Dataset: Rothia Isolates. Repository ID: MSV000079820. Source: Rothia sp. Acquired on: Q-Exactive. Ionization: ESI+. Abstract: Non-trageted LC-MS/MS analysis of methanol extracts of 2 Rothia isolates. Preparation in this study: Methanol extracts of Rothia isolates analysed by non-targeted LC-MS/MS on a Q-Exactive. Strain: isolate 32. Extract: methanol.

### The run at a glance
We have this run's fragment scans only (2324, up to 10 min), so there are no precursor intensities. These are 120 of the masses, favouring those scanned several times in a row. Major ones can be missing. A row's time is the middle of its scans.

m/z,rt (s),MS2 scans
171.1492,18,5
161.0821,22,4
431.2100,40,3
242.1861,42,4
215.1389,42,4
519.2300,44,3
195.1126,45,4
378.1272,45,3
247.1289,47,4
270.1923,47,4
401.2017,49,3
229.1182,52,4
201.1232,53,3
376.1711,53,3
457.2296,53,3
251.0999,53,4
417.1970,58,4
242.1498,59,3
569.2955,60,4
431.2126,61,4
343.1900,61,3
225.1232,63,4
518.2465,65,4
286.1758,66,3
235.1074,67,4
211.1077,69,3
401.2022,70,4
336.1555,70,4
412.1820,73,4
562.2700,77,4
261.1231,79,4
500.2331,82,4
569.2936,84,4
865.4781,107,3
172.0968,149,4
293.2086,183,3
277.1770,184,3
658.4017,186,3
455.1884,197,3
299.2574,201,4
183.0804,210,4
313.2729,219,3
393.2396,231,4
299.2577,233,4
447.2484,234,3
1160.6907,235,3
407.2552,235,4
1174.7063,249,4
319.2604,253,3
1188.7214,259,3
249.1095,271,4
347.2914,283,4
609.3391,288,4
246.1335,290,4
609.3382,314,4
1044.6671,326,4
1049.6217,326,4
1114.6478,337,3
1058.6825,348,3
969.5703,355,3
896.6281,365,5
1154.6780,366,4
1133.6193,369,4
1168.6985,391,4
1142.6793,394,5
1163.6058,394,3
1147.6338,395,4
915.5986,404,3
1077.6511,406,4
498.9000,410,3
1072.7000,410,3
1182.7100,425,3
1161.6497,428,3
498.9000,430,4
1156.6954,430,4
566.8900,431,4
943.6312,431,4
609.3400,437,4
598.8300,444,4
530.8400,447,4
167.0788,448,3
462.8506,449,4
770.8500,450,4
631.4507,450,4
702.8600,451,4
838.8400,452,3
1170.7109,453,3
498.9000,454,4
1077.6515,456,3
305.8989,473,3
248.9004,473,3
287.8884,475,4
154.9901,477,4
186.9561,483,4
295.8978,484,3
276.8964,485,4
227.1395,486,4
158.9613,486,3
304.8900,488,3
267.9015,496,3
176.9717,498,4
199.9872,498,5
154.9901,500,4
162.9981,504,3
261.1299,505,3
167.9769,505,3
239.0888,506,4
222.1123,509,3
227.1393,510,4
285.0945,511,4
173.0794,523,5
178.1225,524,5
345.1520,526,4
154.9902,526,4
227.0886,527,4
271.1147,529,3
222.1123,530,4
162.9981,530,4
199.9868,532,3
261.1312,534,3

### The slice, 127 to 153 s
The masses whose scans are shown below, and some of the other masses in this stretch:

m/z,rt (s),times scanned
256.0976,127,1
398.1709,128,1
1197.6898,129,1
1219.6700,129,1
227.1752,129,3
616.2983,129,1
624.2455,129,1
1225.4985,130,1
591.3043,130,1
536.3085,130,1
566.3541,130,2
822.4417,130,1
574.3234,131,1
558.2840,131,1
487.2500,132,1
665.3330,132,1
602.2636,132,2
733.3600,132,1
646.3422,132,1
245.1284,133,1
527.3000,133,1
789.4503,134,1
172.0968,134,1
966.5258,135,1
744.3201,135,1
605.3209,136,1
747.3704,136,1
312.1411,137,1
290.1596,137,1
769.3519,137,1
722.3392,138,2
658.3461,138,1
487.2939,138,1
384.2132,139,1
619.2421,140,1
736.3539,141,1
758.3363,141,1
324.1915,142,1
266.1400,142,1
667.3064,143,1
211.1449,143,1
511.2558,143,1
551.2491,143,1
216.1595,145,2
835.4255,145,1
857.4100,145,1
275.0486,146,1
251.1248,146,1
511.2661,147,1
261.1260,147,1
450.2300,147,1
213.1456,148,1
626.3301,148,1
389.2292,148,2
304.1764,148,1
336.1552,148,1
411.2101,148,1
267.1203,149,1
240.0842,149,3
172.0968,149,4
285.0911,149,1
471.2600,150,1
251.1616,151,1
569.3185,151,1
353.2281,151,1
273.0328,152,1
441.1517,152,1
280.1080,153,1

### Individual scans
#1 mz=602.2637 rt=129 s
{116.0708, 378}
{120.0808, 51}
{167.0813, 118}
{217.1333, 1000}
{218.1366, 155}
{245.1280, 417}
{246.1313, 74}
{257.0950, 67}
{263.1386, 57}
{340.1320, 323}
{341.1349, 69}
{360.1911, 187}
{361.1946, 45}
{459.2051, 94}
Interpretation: Likely formula C29H39N5O7S ([M+H]+, ion C29H40N5O7S+). Estimated probability 0.99.
Chance of each structure for C29H39N5O7S [M+H]+: CSCCC(NC(=O)C1CCC(=O)N1)C(=O)N1CCCC1C(=O)NC(Cc1ccccc1)C(=O)N1CCCC1C(=O)O (in silico), p=0.22 | other, p=0.78
Assigned peaks: m/z 116.0708 C5H10NO2+ | m/z 120.0808 C8H10N+ | m/z 167.0813 C8H11N2O2+ | m/z 217.1333 C13H17N2O+ | m/z 245.1280 C14H17N2O2+ | m/z 257.0950 C11H17N2O3S+ | m/z 263.1386 C14H19N2O3+ | m/z 340.1320 C15H22N3O4S+ | m/z 459.2051 C23H31N4O4S+

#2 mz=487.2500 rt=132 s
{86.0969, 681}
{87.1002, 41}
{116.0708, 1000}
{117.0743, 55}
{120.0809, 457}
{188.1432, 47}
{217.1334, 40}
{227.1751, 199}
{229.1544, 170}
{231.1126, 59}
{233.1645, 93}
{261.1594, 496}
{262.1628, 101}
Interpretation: By mass alone: 120.0809 C8H10N+, 116.0708 C5H10NO2+, 86.0969 C5H12N+. Possible markers: 120.0809 (phenylalanine immonium), 86.0969 (leucine or isoleucine immonium). No confident formula. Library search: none.

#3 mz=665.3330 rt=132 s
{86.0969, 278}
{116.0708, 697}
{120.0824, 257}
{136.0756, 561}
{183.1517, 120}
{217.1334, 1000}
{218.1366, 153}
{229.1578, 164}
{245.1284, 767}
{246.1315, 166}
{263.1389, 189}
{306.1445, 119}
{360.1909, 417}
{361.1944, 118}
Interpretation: By mass alone: 136.0756 C8H10NO+, 116.0708 C5H10NO2+, 86.0969 C5H12N+. Possible markers: 136.0756 (tyrosine immonium), 86.0969 (leucine or isoleucine immonium). No confident formula. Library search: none.

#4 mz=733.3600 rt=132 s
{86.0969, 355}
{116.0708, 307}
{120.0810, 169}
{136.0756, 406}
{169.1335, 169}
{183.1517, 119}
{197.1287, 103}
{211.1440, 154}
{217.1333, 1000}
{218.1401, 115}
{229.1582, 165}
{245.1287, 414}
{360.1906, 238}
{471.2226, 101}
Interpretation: By mass alone: 169.1335 C9H17N2O+, 136.0756 C8H10NO+, 120.0810 C8H10N+, 116.0708 C5H10NO2+, 86.0969 C5H12N+. Possible markers: 136.0756 (tyrosine immonium), 120.0810 (phenylalanine immonium), 86.0969 (leucine or isoleucine immonium). No confident formula. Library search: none.

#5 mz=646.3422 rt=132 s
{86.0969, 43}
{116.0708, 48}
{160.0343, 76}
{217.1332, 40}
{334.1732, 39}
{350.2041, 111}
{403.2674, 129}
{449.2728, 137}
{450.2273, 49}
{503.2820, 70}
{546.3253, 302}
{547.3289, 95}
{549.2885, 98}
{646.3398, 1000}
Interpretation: By mass alone: 116.0708 C5H10NO2+, 86.0969 C5H12N+. No confident formula. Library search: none.

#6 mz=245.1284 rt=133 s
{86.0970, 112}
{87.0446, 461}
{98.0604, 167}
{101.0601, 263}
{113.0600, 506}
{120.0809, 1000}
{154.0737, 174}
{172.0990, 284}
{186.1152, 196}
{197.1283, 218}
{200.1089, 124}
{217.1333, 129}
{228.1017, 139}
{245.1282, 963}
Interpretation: Precursor ion composition C14H17N2O2+; no structure assigned.
Assigned peaks: m/z 86.0970 C5H12N+ | m/z 87.0446 C4H7O2+ | m/z 98.0604 C5H8NO+ | m/z 101.0601 C5H9O2+ | m/z 113.0600 C6H9O2+ | m/z 120.0809 C8H10N+ | m/z 154.0737 C7H10N2O2+• | m/z 172.0990 C11H12N2+• | m/z 186.1152 C12H14N2+• | m/z 217.1333 C13H17N2O+ | m/z 228.1017 C14H14NO2+ | m/z 245.1282 C14H17N2O2+ precursor

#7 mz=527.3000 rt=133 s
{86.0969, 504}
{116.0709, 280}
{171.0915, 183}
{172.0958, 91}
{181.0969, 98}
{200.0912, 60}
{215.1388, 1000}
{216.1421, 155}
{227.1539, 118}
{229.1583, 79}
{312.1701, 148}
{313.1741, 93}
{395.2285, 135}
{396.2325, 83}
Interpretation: By mass alone: 171.0915 C11H11N2+, 116.0709 C5H10NO2+, 86.0969 C5H12N+. Possible markers: 86.0969 (leucine or isoleucine immonium). No confident formula. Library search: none.

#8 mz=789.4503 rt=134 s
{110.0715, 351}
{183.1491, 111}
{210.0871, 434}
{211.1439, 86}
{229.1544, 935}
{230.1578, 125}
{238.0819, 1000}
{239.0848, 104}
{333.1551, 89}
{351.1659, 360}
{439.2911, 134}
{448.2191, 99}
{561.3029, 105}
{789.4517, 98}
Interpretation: Likely formula C38H60N8O10 ([M+H]+, ion C38H61N8O10+). Estimated probability 0.90.
Assigned peaks: m/z 110.0715 C5H8N3+ | m/z 183.1491 C10H19N2O+ | m/z 210.0871 C9H12N3O3+ | m/z 211.1439 C11H19N2O2+ | m/z 229.1544 C11H21N2O3+ | m/z 238.0819 C10H12N3O4+ | m/z 561.3029 C27H41N6O7+ | m/z 789.4517 C38H61N8O10+ precursor

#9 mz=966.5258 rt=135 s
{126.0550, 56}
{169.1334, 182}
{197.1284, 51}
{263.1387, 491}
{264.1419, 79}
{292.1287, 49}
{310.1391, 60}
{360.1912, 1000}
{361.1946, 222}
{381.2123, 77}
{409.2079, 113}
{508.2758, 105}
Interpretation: Likely formula C48H71N9O12 ([M+H]+, ion C48H72N9O12+). Estimated probability 0.71.
Assigned peaks: m/z 126.0550 C6H8NO2+ | m/z 169.1334 C9H17N2O+ | m/z 197.1284 C10H17N2O2+ | m/z 263.1387 C14H19N2O3+ | m/z 292.1287 C14H18N3O4+ | m/z 310.1391 C14H20N3O5+ | m/z 360.1912 C19H26N3O4+

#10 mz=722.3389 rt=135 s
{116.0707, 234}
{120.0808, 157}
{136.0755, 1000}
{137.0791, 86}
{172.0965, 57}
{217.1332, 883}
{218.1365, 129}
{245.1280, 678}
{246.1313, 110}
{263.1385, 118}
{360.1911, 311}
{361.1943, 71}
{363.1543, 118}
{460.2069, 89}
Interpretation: Likely formula C37H47N5O10 ([M+H]+, ion C37H48N5O10+). Estimated probability 0.97.
Assigned peaks: m/z 116.0707 C5H10NO2+ | m/z 120.0808 C8H10N+ | m/z 136.0755 C8H10NO+ | m/z 172.0965 C8H14NO3+ | m/z 217.1332 C13H17N2O+ | m/z 245.1280 C14H17N2O2+ | m/z 263.1385 C14H19N2O3+ | m/z 360.1911 C19H26N3O4+ | m/z 363.1543 C18H23N2O6+ | m/z 460.2069 C23H30N3O7+

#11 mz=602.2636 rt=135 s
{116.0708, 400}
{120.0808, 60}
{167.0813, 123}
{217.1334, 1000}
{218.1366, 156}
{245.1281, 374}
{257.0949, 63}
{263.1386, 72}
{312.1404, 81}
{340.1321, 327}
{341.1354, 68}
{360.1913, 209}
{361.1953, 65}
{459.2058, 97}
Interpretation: Likely formula C29H39N5O7S ([M+H]+, ion C29H40N5O7S+). Estimated probability 0.98.
Chance of each structure for C29H39N5O7S [M+H]+: CSCCC(NC(=O)C1CCC(=O)N1)C(=O)N1CCCC1C(=O)NC(Cc1ccccc1)C(=O)N1CCCC1C(=O)O (in silico), p=0.22 | other, p=0.78
Assigned peaks: m/z 116.0708 C5H10NO2+ | m/z 120.0808 C8H10N+ | m/z 167.0813 C8H11N2O2+ | m/z 217.1334 C13H17N2O+ | m/z 245.1281 C14H17N2O2+ | m/z 257.0949 C11H17N2O3S+ | m/z 263.1386 C14H19N2O3+ | m/z 340.1321 C15H22N3O4S+ | m/z 459.2058 C23H31N4O4S+

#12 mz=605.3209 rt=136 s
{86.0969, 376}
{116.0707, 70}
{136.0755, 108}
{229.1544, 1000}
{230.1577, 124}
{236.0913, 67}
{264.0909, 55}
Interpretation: By mass alone: 136.0755 C8H10NO+, 116.0707 C5H10NO2+, 86.0969 C5H12N+. Possible markers: 86.0969 (leucine or isoleucine immonium). No confident formula. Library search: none.

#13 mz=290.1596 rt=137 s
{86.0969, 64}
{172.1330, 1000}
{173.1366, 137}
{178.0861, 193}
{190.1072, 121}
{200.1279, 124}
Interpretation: Likely formula C13H23NO6 ([M+H]+, ion C13H24NO6+). Estimated probability 0.98.
Assigned peaks: m/z 86.0969 C5H12N+ | m/z 172.1330 C9H18NO2+ | m/z 178.0861 C10H12NO2+ | m/z 190.1072 C8H16NO4+ | m/z 200.1279 C10H18NO3+

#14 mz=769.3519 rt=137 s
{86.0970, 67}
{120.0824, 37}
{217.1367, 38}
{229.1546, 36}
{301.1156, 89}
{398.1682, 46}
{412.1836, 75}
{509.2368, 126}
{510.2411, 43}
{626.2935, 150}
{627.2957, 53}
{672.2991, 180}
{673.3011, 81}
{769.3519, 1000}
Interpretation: Likely formula C39H50N6O9 ([M+Na]+, ion C39H50N6NaO9+). Estimated probability 0.93. Likely class: Polypeptides.
Assigned peaks: m/z 86.0970 C5H12N+ | m/z 229.1546 C11H21N2O3+ | m/z 301.1156 C14H18N2NaO4+ | m/z 626.2935 C33H41N5NaO6+ | m/z 672.2991 C34H43N5NaO8+ | m/z 769.3519 C39H50N6NaO9+ precursor

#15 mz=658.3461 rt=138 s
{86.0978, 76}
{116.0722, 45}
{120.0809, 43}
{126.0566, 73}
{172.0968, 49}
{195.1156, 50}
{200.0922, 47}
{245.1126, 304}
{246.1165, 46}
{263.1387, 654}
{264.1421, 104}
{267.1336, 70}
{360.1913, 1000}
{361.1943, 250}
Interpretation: Likely formula C33H47N5O9 ([M+H]+, ion C33H48N5O9+). Estimated probability 0.77.
Assigned peaks: m/z 120.0809 C8H10N+ | m/z 172.0968 C8H14NO3+ | m/z 245.1126 C10H17N2O5+ | m/z 263.1387 C14H19N2O3+ | m/z 267.1336 C13H19N2O4+ | m/z 360.1913 C19H26N3O4+

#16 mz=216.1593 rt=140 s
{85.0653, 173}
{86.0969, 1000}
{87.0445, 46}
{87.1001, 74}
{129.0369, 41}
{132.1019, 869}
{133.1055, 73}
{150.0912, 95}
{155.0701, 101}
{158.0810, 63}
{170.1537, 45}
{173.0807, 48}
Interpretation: Likely formula C11H21NO3 ([M+H]+, ion C11H22NO3+). Estimated probability 0.97. Likely class: Carboxylic acids and derivatives.
Chance of each structure for C11H21NO3 [M+H]+: 4-methyl-2-(3-methylbutanoylamino)pentanoic acid, CC(C)CC(=O)NC(CC(C)C)C(=O)O (in silico), p=0.05 | 4-methyl-2-(2-methylbutanoylamino)pentanoic acid, CCC(C)C(=O)NC(CC(C)C)C(=O)O, p=0.05 | other, p=0.90
Assigned peaks: m/z 85.0653 C5H9O+ | m/z 86.0969 C5H12N+ | m/z 87.0445 C4H7O2+ | m/z 132.1019 C6H14NO2+ | m/z 150.0912 C9H12NO+ | m/z 158.0810 C7H12NO3+ | m/z 170.1537 C10H20NO+

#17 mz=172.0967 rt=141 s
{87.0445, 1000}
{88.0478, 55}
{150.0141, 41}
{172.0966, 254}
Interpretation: The ion is C8H14NO3+. Estimated probability 0.99.
Assigned peaks: m/z 87.0445 C4H7O2+ | m/z 172.0966 C8H14NO3+ precursor

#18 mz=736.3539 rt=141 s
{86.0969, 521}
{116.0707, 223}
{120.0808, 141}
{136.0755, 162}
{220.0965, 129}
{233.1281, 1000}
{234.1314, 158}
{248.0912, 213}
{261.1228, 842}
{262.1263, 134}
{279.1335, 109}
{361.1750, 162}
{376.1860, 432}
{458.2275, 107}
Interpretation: Likely formula C38H49N5O10 ([M+H]+, ion C38H50N5O10+). Estimated probability 0.99. Likely class: Carboxylic acids and derivatives.
Assigned peaks: m/z 86.0969 C5H12N+ | m/z 116.0707 C5H10NO2+ | m/z 120.0808 C8H10N+ | m/z 136.0755 C8H10NO+ | m/z 220.0965 C12H14NO3+ | m/z 233.1281 C13H17N2O2+ | m/z 248.0912 C13H14NO4+ | m/z 261.1228 C14H17N2O3+ | m/z 279.1335 C14H19N2O4+ | m/z 361.1750 C19H25N2O5+ | m/z 376.1860 C19H26N3O5+ | m/z 458.2275 C24H32N3O6+

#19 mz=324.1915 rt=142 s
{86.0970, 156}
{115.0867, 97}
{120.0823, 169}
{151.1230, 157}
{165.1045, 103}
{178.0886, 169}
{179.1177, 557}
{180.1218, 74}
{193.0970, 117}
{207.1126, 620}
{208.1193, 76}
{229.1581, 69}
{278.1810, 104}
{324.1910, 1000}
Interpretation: Likely formula C16H25N3O4 ([M+H]+, ion C16H26N3O4+). Estimated probability 0.78.
Assigned peaks: m/z 86.0970 C5H12N+ | m/z 115.0867 C5H11N2O+ | m/z 151.1230 C9H15N2+ | m/z 179.1177 C10H15N2O+ | m/z 193.0970 C10H13N2O2+ | m/z 207.1126 C11H15N2O2+ | m/z 229.1581 C14H19N3+• | m/z 324.1910 C16H26N3O4+ precursor

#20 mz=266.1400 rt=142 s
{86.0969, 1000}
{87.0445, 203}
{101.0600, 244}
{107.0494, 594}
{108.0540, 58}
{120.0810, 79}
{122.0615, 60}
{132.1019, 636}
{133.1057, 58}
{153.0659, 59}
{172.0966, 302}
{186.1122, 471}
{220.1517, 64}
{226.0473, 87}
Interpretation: By mass alone: 172.0966 C8H14NO3+, 132.1019 C6H14NO2+, 120.0810 C8H10N+, 107.0494 C7H7O+, 101.0600 C5H9O2+, 87.0445 C4H7O2+, 86.0969 C5H12N+. Possible markers: 86.0969 (leucine or isoleucine immonium). No confident formula. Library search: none.

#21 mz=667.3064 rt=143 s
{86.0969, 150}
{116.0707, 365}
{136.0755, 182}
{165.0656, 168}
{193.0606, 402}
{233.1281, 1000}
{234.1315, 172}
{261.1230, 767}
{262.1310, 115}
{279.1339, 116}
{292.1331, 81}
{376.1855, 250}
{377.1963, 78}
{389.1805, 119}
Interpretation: Tentative composition C33H43N6O9+. The call may need more than this one scan. Estimated probability 0.55.
Assigned peaks: m/z 86.0969 C5H12N+ | m/z 116.0707 C5H10NO2+ | m/z 136.0755 C8H10NO+ | m/z 165.0656 C8H9N2O2+ | m/z 193.0606 C9H9N2O3+ | m/z 233.1281 C13H17N2O2+ | m/z 261.1230 C14H17N2O3+ | m/z 262.1310 C14H18N2O3+• | m/z 279.1339 C14H19N2O4+ | m/z 292.1331 C19H18NO2+

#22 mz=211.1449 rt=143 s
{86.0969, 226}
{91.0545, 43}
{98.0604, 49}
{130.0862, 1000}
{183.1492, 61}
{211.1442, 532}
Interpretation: Likely formula C11H18N2O2 ([M+H]+, ion C11H19N2O2+). Estimated probability 0.83. Likely class: Carboxylic acids and derivatives.
Assigned peaks: m/z 86.0969 C5H12N+ | m/z 91.0545 C7H7+ | m/z 98.0604 C5H8NO+ | m/z 130.0862 C6H12NO2+ | m/z 183.1492 C10H19N2O+ | m/z 211.1442 C11H19N2O2+ precursor

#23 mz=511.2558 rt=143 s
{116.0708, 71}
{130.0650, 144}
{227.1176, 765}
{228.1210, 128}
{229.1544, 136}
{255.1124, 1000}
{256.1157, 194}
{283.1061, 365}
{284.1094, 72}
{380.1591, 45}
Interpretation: Likely formula C27H34N4O6 ([M+H]+, ion C27H35N4O6+). Estimated probability 0.96.
Assigned peaks: m/z 116.0708 C5H10NO2+ | m/z 130.0650 C9H8N+ | m/z 227.1176 C14H15N2O+ | m/z 229.1544 C11H21N2O3+ | m/z 255.1124 C15H15N2O2+ | m/z 380.1591 C21H22N3O4+

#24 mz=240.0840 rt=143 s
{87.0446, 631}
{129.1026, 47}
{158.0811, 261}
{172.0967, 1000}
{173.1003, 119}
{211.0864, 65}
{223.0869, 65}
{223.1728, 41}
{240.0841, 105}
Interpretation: The ion is C9H15NNaO5+. Another ion of the same compound would help confirm this. Estimated probability 0.97.
Assigned peaks: m/z 87.0446 C4H7O2+ | m/z 158.0811 C7H12NO3+ | m/z 172.0967 C8H14NO3+ | m/z 240.0841 C9H15NNaO5+ precursor

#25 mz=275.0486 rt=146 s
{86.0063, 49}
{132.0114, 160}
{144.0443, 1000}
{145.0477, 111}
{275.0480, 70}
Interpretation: Likely formula C13H10N2O3S ([M+H]+, ion C13H11N2O3S+). Estimated probability 0.98.
Chance of each structure for C13H10N2O3S [M+H]+: Indolokine A4, O=C(C1=NC(C(=O)O)CS1)c1c[nH]c2ccccc12, p=0.49 | other, p=0.51
Assigned peaks: m/z 86.0063 C3H4NS+ | m/z 132.0114 C4H6NO2S+ | m/z 144.0443 C9H6NO+ | m/z 275.0480 C13H11N2O3S+ precursor

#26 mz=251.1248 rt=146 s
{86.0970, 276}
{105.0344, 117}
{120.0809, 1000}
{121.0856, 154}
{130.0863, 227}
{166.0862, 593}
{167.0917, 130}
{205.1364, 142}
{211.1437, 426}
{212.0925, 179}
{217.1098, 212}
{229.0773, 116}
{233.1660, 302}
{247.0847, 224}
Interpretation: By mass alone: 130.0863 C6H12NO2+, 86.0970 C5H12N+. Possible markers: 86.0970 (leucine or isoleucine immonium). No confident formula. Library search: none.

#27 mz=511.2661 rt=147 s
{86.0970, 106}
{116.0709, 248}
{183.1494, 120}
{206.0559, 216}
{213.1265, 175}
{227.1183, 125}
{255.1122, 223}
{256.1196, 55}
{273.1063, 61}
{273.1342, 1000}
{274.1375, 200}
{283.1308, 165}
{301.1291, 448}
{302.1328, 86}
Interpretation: By mass alone: 116.0709 C5H10NO2+, 86.0970 C5H12N+. No confident formula. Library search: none.

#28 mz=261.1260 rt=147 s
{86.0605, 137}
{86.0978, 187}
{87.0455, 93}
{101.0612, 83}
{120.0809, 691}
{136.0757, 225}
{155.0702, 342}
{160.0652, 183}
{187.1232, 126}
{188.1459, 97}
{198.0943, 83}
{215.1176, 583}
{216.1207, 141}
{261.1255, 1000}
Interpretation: By mass alone: 155.0702 C8H11O3+, 86.0605 C4H8NO+. No confident formula. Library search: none.

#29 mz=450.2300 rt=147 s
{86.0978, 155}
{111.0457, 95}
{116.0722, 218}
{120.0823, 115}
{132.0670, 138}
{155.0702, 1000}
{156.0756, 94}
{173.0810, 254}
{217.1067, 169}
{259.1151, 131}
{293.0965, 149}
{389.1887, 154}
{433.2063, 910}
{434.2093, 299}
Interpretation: By mass alone: 173.0810 C8H13O4+, 155.0702 C8H11O3+. No confident formula. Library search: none.

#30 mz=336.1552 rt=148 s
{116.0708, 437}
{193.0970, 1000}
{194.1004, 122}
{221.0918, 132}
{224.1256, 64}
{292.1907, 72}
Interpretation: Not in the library, but it fragments like tyrosyl-proline (NC(Cc1ccc(O)cc1)C(=O)N1CCCC1C(=O)O) offset by +57.0215 = +C2H3NO. So [M+H]+ of C16H21N3O5. Treat the relationship as a lead only.
Assigned peaks: m/z 116.0708 C5H10NO2+ | m/z 193.0970 C10H13N2O2+

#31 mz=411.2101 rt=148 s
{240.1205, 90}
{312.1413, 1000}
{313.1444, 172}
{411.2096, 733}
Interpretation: Likely formula C18H32N2O7 ([M+Na]+, ion C18H32N2NaO7+). Estimated probability 0.97. Likely class: Peptidomimetics.
Chance of each structure for C18H32N2O7 [M+Na]+: CC(O)C(=O)NC(C(=O)OC(C(=O)NC(C(=O)O)C(C)C)C(C)C)C(C)C, p=0.21 | CC(OC(=O)C(NC(=O)C(O)C(C)C)C(C)C)C(=O)NC(C(=O)O)C(C)C (in silico), p=0.06 | other, p=0.73
Assigned peaks: m/z 240.1205 C10H19NNaO4+ | m/z 312.1413 C13H23NNaO6+ | m/z 411.2096 C18H32N2NaO7+ precursor

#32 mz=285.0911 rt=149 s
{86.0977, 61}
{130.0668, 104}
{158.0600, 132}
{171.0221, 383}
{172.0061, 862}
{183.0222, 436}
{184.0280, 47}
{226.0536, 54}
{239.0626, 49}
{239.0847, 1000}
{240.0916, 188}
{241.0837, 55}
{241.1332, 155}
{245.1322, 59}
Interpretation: Likely formula C12H16N2O4S ([M+H]+, ion C12H17N2O4S+). Estimated probability 0.89. Likely class: Carboxylic acids and derivatives.
Assigned peaks: m/z 158.0600 C10H8NO+ | m/z 171.0221 C6H7N2O2S+ | m/z 172.0061 C6H6NO3S+ | m/z 183.0222 C7H7N2O2S+ | m/z 226.0536 C10H12NO3S+ | m/z 239.0847 C11H15N2O2S+

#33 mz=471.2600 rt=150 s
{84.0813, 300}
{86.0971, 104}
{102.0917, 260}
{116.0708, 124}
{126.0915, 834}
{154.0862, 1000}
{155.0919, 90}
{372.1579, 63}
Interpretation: By mass alone: 154.0862 C8H12NO2+, 126.0915 C7H12NO+, 116.0708 C5H10NO2+, 102.0917 C5H12NO+, 84.0813 C5H10N+. Possible markers: 84.0813 (lysine or pipecolate immonium). Ranked ion formulas (unconfirmed): C25H35N4O5+, score 0.15. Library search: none.

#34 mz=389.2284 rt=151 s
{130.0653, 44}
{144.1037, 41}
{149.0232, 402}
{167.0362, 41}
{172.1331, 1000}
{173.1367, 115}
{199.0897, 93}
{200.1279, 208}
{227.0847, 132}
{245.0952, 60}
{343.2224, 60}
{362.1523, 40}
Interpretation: Elutes with scan 31, and together they fit one molecule, C18H32N2O7, as [M+Na]+ there and [M+H]+ here. The ion is then C18H33N2O7+.
Assigned peaks: m/z 130.0653 C9H8N+ | m/z 149.0232 C8H5O3+ | m/z 172.1331 C9H18NO2+ | m/z 200.1279 C10H18NO3+ | m/z 343.2224 C17H31N2O5+

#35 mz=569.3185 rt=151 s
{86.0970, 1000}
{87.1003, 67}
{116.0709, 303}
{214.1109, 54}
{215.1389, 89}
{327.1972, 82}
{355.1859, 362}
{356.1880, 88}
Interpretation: By mass alone: 116.0709 C5H10NO2+, 86.0970 C5H12N+. Possible markers: 86.0970 (leucine or isoleucine immonium). No confident formula. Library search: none.

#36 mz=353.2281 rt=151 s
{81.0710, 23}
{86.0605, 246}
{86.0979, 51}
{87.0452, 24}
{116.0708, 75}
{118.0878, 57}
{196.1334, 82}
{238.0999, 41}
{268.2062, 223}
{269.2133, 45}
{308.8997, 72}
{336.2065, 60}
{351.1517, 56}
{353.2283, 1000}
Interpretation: By mass alone: 116.0708 C5H10NO2+, 86.0605 C4H8NO+. No confident formula. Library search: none.

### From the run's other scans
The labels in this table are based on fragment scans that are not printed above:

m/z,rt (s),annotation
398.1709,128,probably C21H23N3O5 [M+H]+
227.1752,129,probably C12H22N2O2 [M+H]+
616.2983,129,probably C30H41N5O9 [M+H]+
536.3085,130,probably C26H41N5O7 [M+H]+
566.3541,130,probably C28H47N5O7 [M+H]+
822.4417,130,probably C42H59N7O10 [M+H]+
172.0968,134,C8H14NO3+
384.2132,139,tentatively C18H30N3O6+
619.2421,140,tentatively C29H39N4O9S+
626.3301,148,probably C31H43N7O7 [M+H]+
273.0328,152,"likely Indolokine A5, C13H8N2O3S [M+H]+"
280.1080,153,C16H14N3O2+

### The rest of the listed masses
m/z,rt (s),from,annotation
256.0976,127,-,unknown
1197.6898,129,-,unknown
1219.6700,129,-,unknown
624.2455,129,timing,probably [M+Na]+ of the molecule that gives 602.2636 (C29H39N5O7S)
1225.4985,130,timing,probably [2M+Na]+ of the molecule that gives 602.2636 (C29H39N5O7S)
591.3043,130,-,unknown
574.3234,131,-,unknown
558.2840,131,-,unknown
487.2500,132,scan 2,unknown
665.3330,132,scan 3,unknown
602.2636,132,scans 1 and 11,probably C29H39N5O7S [M+H]+
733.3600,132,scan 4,unknown
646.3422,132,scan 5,unknown
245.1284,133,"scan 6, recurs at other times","C14H17N2O2+ (perhaps background, or a peak's tail)"
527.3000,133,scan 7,unknown
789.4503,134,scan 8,probably C38H60N8O10 [M+H]+
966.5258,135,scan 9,probably C48H71N9O12 [M+H]+
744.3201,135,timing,probably [M+Na]+ of the molecule that gives 722.3392 (C37H47N5O10)
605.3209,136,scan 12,unknown
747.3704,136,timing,probably [M+H]+ of the molecule that gives 769.3519 (C39H50N6O9)
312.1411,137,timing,probably [M+Na]+ of the molecule that gives 290.1596 (C13H23NO6)
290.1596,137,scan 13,probably C13H23NO6 [M+H]+
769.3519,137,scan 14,probably C39H50N6O9 [M+Na]+
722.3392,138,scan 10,probably C37H47N5O10 [M+H]+
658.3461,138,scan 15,probably C33H47N5O9 [M+H]+
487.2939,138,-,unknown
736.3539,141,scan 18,probably C38H49N5O10 [M+H]+
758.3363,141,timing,probably [M+Na]+ of the molecule that gives 736.3539 (C38H49N5O10)
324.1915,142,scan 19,probably C16H25N3O4 [M+H]+
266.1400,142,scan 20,unknown
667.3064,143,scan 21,tentatively C33H43N6O9+
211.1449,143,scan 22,probably C11H18N2O2 [M+H]+
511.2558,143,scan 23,probably C27H34N4O6 [M+H]+
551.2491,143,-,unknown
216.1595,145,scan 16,probably C11H21NO3 [M+H]+
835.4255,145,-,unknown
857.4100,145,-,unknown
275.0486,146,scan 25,probably C13H10N2O3S [M+H]+
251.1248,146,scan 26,unknown
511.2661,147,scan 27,unknown
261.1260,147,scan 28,unknown
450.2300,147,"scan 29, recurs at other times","unknown (perhaps background, or a peak's tail)"
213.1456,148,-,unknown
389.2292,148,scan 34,probably C18H32N2O7 [M+H]+
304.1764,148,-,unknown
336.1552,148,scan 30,probably C16H21N3O5 [M+H]+
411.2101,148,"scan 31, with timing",probably [M+Na]+ of the molecule that gives 389.2292 (C18H32N2O7)
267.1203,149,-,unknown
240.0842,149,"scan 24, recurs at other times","probably C9H15NNaO5+ (perhaps background, or a peak's tail)"
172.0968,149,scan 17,C8H14NO3+
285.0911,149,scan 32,probably C12H16N2O4S [M+H]+
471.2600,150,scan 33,unknown
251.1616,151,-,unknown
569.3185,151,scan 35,unknown
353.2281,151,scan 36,unknown
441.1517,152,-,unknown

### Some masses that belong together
- At 132 s, 3 masses probably come from one molecule, C29H39N5O7S: 602.2636 [M+H]+, 624.2455 [M+Na]+ and 1225.4985 [2M+Na]+.
- At 137 s, 2 masses probably come from one molecule, C13H23NO6: 290.1596 [M+H]+ and 312.1411 [M+Na]+.
- At 137 s, 2 masses probably come from one molecule, C39H50N6O9: 769.3519 [M+Na]+ and 747.3704 [M+H]+.
- At 138 s, 2 masses probably come from one molecule, C37H47N5O10: 722.3392 [M+H]+ and 744.3201 [M+Na]+.
- At 141 s, 2 masses probably come from one molecule, C38H49N5O10: 736.3539 [M+H]+ and 758.3363 [M+Na]+.
- At 148 s, 2 masses probably come from one molecule, C18H32N2O7: 389.2292 [M+H]+ and 411.2101 [M+Na]+.